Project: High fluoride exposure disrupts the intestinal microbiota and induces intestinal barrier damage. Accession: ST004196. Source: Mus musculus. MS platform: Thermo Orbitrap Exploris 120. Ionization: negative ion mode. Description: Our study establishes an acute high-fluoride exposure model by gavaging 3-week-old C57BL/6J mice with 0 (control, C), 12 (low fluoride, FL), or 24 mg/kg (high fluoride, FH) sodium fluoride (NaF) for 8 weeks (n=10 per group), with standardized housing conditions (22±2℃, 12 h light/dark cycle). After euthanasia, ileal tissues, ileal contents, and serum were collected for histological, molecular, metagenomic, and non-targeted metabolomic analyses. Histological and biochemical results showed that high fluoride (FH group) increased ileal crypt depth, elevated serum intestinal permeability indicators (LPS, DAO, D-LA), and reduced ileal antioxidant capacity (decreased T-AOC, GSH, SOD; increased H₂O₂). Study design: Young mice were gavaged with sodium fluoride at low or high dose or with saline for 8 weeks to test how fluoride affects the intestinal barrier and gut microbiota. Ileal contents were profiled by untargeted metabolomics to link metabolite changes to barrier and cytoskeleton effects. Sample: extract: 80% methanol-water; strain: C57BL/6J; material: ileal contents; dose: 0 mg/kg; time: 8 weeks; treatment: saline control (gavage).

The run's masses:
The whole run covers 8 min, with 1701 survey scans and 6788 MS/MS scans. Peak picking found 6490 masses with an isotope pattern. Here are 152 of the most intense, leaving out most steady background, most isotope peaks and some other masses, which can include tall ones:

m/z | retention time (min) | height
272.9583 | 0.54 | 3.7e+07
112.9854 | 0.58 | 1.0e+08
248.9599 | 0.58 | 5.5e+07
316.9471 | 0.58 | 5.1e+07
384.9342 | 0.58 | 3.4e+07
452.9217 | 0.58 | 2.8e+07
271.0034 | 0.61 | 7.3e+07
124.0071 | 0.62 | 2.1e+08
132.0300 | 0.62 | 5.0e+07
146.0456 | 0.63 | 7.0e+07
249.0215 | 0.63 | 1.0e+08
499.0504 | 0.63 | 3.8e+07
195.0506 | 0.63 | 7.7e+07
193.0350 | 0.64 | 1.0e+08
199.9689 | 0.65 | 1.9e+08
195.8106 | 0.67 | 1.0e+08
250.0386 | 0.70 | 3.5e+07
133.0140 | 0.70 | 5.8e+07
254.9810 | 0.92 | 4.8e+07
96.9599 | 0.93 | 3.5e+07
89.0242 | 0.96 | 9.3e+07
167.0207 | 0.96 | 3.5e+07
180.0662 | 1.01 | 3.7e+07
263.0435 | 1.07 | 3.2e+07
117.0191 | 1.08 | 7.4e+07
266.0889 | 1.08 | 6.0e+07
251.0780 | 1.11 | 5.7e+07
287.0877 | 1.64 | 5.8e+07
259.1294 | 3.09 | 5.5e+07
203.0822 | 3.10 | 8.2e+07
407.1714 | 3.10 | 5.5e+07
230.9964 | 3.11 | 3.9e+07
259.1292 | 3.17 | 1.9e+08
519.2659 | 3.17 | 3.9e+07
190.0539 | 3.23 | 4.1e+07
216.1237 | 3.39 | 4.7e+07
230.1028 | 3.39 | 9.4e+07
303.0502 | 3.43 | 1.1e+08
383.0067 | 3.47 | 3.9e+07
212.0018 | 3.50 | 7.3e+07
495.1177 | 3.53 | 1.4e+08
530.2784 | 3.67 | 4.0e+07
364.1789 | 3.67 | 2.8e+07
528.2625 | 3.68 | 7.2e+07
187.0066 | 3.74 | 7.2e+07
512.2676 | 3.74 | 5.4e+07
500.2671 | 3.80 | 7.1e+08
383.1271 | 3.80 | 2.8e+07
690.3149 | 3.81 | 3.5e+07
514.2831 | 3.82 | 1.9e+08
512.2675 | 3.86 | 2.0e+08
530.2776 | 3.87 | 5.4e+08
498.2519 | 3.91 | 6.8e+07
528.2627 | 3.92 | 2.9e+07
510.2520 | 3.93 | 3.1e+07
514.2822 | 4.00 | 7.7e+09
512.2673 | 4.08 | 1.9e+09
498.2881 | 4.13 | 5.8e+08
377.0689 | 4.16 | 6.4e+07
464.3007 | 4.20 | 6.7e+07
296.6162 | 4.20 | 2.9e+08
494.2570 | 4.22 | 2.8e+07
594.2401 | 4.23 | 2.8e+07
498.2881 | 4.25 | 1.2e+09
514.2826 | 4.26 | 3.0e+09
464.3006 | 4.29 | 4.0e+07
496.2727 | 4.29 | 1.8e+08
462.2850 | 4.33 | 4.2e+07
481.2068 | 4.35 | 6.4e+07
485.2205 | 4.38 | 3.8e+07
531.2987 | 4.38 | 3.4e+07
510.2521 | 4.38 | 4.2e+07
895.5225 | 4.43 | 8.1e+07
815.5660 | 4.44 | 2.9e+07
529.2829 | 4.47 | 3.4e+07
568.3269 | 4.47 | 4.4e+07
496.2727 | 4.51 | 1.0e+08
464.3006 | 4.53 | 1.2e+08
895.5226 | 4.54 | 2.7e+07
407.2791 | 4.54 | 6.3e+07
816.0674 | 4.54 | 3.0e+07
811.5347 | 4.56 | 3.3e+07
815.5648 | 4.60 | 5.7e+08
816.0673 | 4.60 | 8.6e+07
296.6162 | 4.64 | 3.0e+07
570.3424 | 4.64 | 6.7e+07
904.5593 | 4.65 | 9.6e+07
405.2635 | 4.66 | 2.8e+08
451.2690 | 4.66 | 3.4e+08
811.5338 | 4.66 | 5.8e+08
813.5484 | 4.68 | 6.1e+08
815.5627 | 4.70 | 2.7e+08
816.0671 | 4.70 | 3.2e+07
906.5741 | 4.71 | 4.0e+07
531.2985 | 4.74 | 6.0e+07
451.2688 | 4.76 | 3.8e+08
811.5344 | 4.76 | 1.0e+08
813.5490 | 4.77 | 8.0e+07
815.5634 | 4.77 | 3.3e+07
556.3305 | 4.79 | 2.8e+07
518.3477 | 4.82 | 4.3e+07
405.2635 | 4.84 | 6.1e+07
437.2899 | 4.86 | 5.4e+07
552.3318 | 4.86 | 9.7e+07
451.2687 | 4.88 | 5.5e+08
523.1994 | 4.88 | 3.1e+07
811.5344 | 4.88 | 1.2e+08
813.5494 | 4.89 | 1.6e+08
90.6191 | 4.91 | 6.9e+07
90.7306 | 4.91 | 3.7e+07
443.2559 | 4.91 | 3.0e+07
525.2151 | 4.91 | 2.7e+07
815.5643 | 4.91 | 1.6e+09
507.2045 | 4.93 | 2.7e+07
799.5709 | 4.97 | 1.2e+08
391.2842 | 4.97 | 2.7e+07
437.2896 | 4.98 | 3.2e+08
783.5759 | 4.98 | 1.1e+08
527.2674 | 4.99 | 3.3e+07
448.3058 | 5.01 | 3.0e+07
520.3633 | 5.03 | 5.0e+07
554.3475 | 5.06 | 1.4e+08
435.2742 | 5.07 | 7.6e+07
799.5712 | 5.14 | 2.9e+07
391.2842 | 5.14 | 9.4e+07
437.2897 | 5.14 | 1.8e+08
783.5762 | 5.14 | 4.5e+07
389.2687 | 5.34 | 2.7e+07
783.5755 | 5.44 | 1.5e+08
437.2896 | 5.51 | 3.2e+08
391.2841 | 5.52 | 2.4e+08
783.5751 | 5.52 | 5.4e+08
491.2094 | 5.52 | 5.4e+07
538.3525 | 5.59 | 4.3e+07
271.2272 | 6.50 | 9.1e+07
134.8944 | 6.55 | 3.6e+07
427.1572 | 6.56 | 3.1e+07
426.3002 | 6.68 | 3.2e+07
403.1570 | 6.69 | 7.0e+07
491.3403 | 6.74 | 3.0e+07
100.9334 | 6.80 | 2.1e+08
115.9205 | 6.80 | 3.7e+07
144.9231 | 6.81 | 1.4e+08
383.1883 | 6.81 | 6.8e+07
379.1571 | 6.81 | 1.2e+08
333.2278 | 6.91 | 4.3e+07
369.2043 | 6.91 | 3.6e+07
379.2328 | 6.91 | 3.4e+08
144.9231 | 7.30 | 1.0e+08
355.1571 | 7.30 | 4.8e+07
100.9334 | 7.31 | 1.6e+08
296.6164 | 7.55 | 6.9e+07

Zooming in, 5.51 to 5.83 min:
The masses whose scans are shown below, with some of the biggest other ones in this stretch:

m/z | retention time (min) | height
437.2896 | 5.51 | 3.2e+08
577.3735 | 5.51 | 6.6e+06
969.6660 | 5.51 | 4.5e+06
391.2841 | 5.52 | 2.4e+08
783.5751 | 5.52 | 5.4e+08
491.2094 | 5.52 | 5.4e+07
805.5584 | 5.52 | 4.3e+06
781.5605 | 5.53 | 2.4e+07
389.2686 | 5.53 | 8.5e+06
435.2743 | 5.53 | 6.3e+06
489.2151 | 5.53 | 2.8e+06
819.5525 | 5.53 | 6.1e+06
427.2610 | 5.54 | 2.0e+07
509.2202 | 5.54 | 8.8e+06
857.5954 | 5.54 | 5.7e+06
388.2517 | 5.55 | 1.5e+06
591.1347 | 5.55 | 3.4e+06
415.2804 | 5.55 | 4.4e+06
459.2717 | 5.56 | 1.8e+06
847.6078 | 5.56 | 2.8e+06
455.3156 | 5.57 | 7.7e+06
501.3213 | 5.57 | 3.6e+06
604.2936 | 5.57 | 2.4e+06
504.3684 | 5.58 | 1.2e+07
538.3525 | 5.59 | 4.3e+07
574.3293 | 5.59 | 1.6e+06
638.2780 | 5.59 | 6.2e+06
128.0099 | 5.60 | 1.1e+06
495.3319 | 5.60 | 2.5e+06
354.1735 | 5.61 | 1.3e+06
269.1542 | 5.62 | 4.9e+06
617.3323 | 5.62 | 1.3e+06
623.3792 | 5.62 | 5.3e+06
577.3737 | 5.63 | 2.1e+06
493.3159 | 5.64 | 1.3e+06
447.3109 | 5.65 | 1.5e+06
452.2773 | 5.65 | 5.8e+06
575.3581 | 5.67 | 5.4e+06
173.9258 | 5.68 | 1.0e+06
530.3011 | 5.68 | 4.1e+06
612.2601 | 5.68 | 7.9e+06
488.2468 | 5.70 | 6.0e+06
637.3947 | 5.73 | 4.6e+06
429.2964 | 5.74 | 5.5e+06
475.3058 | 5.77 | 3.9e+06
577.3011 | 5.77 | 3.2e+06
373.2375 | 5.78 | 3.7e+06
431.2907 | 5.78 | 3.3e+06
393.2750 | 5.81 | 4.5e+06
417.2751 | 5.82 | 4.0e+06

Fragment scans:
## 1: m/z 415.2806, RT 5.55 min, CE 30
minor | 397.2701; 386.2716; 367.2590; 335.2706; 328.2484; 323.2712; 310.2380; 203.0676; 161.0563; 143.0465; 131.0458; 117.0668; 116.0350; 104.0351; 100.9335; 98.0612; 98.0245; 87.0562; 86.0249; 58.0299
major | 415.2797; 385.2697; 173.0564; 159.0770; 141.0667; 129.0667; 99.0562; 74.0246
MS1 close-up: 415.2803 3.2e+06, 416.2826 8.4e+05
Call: Likely formula C21H40N2O6 ([M-H]-, ion C21H39N2O6-). Class: Carboxylic acids and derivatives.
Chance of each structure for C21H40N2O6 [M-H]-:
- 0.15 CCCCCCCCCCCCCC(O)CC(=O)NCC(=O)NC(CO)C(=O)O (in silico)
- 0.03 CC(C)CCCCCCCCCCC(O)CC(=O)NCC(=O)NC(CO)C(=O)O (in silico)
- 0.82 not listed
Annotated peaks:
- 415.2797: precursor
- 397.2701: C21H37N2O5- (H2O lost)
- 385.2697: C20H37N2O5- (CH2O lost)
- 367.2590: C20H35N2O4- (CH4O2 lost)
- 328.2484: C18H34NO4- (C3H5NO2 lost)
- 310.2380: C18H32NO3-
- 203.0676: C7H11N2O5-
- 173.0564: C6H9N2O4-
- 159.0770: C6H11N2O3-
- 141.0667: C6H9N2O2-
- 131.0458: C4H7N2O3-
- 129.0667: C5H9N2O2-
- 117.0668: C4H9N2O2-
- 116.0350: C4H6NO3-
- 104.0351: C3H6NO3-
- 99.0562: C4H7N2O-
- 98.0245: C4H4NO2-
- 87.0562: C3H7N2O-
- 74.0246: C2H4NO2-

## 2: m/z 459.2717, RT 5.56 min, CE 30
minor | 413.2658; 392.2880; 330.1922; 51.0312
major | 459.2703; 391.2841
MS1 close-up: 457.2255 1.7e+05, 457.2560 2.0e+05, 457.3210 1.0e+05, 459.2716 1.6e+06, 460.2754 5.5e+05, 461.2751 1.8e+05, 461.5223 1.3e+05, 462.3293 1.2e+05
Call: Ion formula C25H40NaO6-; adduct and structure open. This ion alone may not settle the call.
Annotated peaks:
- 459.2703: precursor
- 391.2841: C24H39O4- (CHNaO2 lost)

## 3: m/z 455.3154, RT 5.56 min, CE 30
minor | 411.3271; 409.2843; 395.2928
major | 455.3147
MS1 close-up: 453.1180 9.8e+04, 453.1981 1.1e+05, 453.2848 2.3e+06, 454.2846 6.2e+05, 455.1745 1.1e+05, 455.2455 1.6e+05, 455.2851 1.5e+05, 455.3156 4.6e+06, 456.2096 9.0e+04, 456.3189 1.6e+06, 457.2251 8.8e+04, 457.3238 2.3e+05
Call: Ion formula C29H43O4-; adduct and structure open.
Annotated peaks:
- 455.3147: precursor
- 411.3271: C28H43O2- (CO2 lost)

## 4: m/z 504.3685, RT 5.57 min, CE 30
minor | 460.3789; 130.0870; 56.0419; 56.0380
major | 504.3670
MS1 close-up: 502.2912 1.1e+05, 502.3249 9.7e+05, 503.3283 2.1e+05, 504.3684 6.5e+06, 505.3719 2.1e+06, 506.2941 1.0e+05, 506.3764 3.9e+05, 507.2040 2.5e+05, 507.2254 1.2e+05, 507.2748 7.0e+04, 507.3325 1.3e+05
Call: Likely formula C30H51NO5 ([M-H]-, ion C30H50NO5-). Class: Steroids and steroid derivatives.
Chance of each structure for C30H51NO5 [M-H]-:
- 0.08 CC(CCC(=O)NCCCCCC(=O)O)C1CCC2C3C(O)CC4CC(O)CCC4(C)C3CCC12C
- 0.06 leucinodeoxycholic acid, CC(C)CC(NC(=O)CCC(C)C1CCC2C3CCC4CC(O)CCC4(C)C3CC(O)C12C)C(=O)O
- 0.05 Leucine conjugated chenodeoxycholic acid, CC(C)CC(NC(=O)CCC(C)C1CCC2C3C(O)CC4CC(O)CCC4(C)C3CCC12C)C(=O)O
- 0.05 Ile-CDCA, CCC(C)C(NC(=O)CCC(C)C1CCC2C3C(O)CC4CC(O)CCC4(C)C3CCC12C)C(=O)O
- 0.03 CC(C)CC(NC(=O)CCC(C)C1CCC2C3CC(O)C4CC(O)CCC4(C)C3CCC12C)C(=O)O (in silico)
- 0.73 not listed
Annotated peaks:
- 504.3670: precursor
- 460.3789: C29H50NO3- (CO2 lost)
- 130.0870: C6H12NO2-

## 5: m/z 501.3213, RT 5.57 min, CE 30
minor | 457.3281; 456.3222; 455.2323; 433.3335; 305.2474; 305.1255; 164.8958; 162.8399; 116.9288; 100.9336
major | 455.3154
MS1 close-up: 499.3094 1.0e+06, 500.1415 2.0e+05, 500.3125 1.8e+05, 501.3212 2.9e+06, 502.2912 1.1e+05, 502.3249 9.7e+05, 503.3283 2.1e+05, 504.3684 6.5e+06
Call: Ion formula C30H45O6-; adduct and structure open.
Annotated peaks:
- 455.3154: C29H43O4- (CH2O2 lost)
- 305.2474: C20H33O2-

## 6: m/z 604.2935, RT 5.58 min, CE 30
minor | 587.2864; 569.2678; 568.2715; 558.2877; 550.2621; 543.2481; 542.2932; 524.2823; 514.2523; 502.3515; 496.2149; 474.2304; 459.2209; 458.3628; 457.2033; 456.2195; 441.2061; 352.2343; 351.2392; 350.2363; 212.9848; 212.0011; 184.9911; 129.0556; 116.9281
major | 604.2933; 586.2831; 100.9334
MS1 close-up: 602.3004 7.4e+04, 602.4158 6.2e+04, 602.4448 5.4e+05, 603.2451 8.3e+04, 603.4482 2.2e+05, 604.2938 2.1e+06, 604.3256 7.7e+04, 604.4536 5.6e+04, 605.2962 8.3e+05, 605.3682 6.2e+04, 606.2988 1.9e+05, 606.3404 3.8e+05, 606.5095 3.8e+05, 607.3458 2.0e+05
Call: Neutral losses: H2O to 586.2831, 2 H2O to 568.2715, CH2O2 to 558.2877.

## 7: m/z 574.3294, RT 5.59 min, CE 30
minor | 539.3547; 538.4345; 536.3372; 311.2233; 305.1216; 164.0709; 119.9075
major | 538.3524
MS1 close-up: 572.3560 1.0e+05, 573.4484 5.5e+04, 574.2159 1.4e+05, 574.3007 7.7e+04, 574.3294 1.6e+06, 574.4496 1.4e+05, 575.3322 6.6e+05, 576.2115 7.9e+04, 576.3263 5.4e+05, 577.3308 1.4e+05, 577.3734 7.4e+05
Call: [M+Cl]- of C33H49NO5; probably Phenylalanine conjugated chenodeoxycholic acid, CC(CCC(=O)NC(Cc1ccccc1)C(=O)O)C1CCC2C3C(O)CC4CC(O)CCC4(C)C3CCC12C or a near isomer. Class: Steroids and steroid derivatives. This ion alone may not settle the call.
Annotated peaks:
- 538.3524: C33H48NO5- (HCl lost)

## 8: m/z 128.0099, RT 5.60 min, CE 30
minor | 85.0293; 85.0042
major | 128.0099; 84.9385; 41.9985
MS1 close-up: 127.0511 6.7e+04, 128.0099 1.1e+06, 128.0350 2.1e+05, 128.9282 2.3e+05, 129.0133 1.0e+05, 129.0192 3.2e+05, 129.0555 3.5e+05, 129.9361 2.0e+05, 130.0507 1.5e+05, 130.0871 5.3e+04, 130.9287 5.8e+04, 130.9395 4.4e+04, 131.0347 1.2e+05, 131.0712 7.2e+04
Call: Ion formula C3H2N3O3-; adduct and structure open.
Annotated peaks:
- 128.0099: precursor
- 85.0042: C2HN2O2- (HNCO lost)
- 41.9985: CNO- (C2H2N2O2 lost)

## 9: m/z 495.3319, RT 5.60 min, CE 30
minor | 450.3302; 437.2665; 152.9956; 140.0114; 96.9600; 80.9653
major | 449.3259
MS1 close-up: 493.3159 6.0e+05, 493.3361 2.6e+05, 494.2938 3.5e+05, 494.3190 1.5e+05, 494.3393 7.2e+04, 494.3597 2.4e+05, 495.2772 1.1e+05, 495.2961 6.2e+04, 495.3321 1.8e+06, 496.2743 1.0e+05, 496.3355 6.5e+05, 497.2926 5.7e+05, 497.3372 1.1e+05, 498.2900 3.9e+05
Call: Ion formula C28H47O7-; adduct and structure open. Class: Steroids and steroid derivatives.
Annotated peaks:
- 449.3259: C27H45O5- (CH2O2 lost)

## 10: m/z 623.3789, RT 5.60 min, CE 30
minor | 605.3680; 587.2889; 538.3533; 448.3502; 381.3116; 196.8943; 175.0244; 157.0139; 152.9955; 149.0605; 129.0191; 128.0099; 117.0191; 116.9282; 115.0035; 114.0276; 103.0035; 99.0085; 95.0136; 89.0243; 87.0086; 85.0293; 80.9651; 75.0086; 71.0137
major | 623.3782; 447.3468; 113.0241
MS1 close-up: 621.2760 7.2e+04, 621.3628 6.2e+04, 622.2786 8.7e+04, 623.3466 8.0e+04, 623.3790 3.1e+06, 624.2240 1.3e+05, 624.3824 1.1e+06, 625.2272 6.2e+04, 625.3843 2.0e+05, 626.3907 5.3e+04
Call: Ion formula C34H55O10-; adduct and structure open.
Annotated peaks:
- 623.3782: precursor
- 605.3680: C34H53O9- (H2O lost)
- 447.3468: C28H47O4-
- 175.0244: C6H7O6-
- 157.0139: C6H5O5-
- 149.0605: C9H9O2-
- 129.0191: C5H5O4-
- 117.0191: C4H5O4-
- 113.0241: C5H5O3-
- 103.0035: C3H3O4-
- 99.0085: C4H3O3-
- 95.0136: C5H3O2-
- 85.0293: C4H5O2-
- 75.0086: C2H3O3-

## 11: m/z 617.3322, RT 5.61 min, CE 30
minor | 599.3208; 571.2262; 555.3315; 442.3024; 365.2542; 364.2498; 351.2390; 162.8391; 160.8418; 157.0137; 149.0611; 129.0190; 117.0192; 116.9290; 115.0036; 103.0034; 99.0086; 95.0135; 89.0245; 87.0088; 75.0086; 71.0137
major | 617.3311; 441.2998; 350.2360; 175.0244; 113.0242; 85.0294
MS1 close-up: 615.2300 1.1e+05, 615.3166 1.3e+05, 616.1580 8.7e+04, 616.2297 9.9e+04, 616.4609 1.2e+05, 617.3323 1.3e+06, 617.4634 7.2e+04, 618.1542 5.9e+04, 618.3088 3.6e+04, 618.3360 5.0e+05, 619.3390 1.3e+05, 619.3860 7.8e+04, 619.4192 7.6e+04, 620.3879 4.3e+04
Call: Ion formula C34H49O10-; adduct and structure open.
Annotated peaks:
- 617.3311: precursor
- 555.3315: C33H47O7- (CH2O3 lost)
- 441.2998: C28H41O4-
- 175.0244: C6H7O6-
- 129.0190: C5H5O4-
- 117.0192: C4H5O4-
- 113.0242: C5H5O3-
- 103.0034: C3H3O4-
- 99.0086: C4H3O3-
- 95.0135: C5H3O2-
- 85.0294: C4H5O2-
- 75.0086: C2H3O3-

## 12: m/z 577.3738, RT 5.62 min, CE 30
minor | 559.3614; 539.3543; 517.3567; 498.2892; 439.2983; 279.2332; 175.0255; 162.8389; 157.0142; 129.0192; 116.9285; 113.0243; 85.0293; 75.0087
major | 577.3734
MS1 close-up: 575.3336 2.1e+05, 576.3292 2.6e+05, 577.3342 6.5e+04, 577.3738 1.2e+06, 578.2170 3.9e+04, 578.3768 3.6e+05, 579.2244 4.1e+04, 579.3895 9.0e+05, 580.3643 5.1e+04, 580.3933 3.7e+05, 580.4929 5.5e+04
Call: Likely formula C33H54O8 ([M-H]-, ion C33H53O8-). Class: Steroids and steroid derivatives.
Chance of each structure for C33H54O8 [M-H]-:
- 0.05 CC(C)CC(=O)CC(C)C1CCC2C3CCC4CC(OC5OC(C(=O)O)C(O)C(O)C5O)CCC4(C)C3CCC12C
- 0.05 CC(CCCC(C)(C)O)C1CCC2C3CC=C4CC(OC5OC(C(=O)O)C(O)C(O)C5O)CCC4(C)C3CCC12C (in silico)
- 0.90 not listed
Annotated peaks:
- 577.3734: precursor
- 559.3614: C33H51O7- (H2O lost)
- 279.2332: C18H31O2-
- 157.0142: C6H5O5-
- 129.0192: C5H5O4-
- 113.0243: C5H5O3-
- 85.0293: C4H5O2-
- 75.0087: C2H3O3-

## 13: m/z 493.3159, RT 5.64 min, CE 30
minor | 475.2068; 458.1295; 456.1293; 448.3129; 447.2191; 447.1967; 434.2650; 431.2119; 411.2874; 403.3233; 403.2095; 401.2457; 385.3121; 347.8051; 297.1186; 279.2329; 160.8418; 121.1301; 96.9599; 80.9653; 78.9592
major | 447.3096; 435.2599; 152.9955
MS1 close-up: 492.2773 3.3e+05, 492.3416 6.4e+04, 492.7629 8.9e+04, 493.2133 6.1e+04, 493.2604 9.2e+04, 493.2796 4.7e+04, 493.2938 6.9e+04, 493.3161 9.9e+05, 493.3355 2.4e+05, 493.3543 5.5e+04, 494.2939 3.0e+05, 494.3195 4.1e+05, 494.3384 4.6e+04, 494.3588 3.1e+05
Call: Ion formula C28H45O7-; adduct and structure open. Class: Steroids and steroid derivatives.
Annotated peaks:
- 447.3096: C27H43O5- (CH2O2 lost)
- 279.2329: C18H31O2-

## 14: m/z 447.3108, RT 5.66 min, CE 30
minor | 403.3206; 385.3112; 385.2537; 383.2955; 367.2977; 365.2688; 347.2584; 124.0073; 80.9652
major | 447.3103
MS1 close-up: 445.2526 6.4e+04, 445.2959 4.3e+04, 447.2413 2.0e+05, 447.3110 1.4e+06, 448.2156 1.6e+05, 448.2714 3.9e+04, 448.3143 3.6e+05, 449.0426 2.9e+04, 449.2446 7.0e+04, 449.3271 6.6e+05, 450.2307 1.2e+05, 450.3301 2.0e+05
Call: Ion formula C27H43O5-; adduct and structure open. Class: Steroids and steroid derivatives.
Annotated peaks:
- 447.3103: precursor
- 403.3206: C26H43O3- (CO2 lost)
- 385.3112: C26H41O2- (CH2O3 lost)
- 383.2955: C26H39O2- (CH2O2 + H2O lost)
- 365.2688: C22H37O4- (C5H6O lost)
- 347.2584: C22H35O3-

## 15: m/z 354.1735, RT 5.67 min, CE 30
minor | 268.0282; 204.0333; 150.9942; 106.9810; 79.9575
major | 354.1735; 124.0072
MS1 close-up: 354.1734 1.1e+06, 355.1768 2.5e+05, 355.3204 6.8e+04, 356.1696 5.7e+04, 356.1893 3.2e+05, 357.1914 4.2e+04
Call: Level 4: C18H29NO4S | [M-H]-.
Annotated peaks:
- 354.1735: precursor
- 124.0072: C2H6NO3S-

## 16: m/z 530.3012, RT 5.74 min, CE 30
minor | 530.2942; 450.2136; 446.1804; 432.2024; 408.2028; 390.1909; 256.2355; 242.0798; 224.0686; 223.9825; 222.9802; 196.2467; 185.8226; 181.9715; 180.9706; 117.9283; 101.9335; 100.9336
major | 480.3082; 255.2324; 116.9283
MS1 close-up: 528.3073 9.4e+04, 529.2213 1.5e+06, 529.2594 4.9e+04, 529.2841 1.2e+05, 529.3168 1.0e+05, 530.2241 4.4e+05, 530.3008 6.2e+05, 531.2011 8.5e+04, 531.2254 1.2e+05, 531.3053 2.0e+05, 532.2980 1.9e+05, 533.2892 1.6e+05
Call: Likely the lipid LPC 16:0 (C24H50NO7P, [M+Cl]-). This scan alone may not settle the call.
Annotated peaks:
- 255.2324: C16H31O2-

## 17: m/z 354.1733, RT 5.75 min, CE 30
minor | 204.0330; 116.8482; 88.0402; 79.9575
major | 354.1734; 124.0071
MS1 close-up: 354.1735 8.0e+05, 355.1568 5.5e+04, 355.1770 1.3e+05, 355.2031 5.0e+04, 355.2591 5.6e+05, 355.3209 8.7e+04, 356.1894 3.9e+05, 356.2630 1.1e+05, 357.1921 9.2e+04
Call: Candidate ion formulas, none certain: C18H28NO4S- 0.65. Top candidate: [M-H]- of C18H29NO4S.

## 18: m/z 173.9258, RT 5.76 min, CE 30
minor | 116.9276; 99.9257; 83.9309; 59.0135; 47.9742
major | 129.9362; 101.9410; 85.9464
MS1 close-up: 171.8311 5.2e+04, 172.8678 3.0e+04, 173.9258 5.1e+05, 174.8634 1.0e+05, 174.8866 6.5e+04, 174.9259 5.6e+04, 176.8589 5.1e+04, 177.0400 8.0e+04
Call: Likely inorganic or metal-containing ion.

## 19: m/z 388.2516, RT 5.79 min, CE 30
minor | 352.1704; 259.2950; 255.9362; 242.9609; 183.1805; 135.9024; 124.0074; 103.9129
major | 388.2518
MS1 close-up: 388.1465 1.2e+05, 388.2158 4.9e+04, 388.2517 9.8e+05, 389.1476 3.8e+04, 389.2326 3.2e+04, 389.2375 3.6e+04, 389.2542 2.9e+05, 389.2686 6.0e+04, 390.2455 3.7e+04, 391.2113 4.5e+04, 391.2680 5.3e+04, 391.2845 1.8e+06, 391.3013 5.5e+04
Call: Best ion formula, uncertain: C20H38NO4S-. This scan alone may not settle the call.

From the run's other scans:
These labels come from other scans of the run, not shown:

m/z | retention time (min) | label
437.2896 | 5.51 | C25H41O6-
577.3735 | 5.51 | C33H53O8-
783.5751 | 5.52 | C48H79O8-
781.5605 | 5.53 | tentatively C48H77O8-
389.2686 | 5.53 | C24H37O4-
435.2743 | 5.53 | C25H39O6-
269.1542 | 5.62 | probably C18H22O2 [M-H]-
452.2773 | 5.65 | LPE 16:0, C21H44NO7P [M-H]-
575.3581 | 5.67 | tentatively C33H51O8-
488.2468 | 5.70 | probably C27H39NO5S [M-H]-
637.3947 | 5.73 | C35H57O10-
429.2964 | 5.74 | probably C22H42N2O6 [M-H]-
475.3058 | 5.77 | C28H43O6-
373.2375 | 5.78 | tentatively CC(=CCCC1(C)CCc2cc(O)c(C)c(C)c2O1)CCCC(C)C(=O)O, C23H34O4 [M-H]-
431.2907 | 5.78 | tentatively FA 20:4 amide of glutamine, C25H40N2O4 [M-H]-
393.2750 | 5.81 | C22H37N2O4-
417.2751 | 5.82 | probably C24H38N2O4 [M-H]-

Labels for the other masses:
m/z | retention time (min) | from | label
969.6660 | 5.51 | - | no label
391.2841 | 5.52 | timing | probably [M-H]- of the molecule that gives 437.2896 (C24H40O4)
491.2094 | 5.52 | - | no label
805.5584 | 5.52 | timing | probably [M+Na-2H]- of the molecule that gives 783.5751 (C48H80O8)
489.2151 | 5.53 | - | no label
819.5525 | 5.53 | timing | probably [M+Cl]- of the molecule that gives 783.5751 (C48H80O8)
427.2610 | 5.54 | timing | probably [M+Cl]- of the molecule that gives 437.2896 (C24H40O4)
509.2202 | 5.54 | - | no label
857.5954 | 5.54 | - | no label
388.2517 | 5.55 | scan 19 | tentatively C20H38NO4S-
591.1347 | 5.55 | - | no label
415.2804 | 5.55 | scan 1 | probably C21H40N2O6 [M-H]-
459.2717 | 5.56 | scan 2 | probably C25H40NaO6-
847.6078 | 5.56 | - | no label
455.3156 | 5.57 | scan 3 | C29H43O4-
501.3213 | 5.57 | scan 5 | C30H45O6-
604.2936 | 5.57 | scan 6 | no label
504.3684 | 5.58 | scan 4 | probably C30H51NO5 [M-H]-
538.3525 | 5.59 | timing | probably [M-H]- of the molecule that gives 574.3293 (C33H49NO5)
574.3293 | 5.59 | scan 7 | likely Phenylalanine conjugated chenodeoxycholic acid or an isomer, C33H49NO5 [M+Cl]-
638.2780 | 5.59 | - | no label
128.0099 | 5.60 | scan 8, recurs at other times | C3H2N3O3- (perhaps background, or a peak's tail)
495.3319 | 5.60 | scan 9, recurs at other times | C28H47O7- (perhaps background, or a peak's tail)
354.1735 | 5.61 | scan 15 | probably C18H29NO4S [M-H]-
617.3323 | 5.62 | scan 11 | C34H49O10-
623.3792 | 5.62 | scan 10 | C34H55O10-
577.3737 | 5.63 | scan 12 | probably C33H54O8 [M-H]-
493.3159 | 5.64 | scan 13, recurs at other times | C28H45O7- (perhaps background, or a peak's tail)
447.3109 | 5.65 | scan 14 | C27H43O5-
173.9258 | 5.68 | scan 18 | probably an inorganic or metal-containing ion
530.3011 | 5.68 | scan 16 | likely LPC 16:0, C24H50NO7P [M+Cl]-
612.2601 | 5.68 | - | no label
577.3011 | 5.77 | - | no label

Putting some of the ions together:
- At 5.51 min, 3 masses probably come from one molecule, C24H40O4: 437.2896 [M+HCOO]-, 391.2841 [M-H]- and 427.2610 [M+Cl]-.
- At 5.52 min, 3 masses probably come from one molecule, C48H80O8: 783.5751 [M-H]-, 819.5525 [M+Cl]- and 805.5584 [M+Na-2H]-.
- At 5.59 min, 2 masses probably come from one molecule, likely Phenylalanine conjugated chenodeoxycholic acid or an isomer (C33H49NO5): 574.3293 [M+Cl]- and 538.3525 [M-H]-.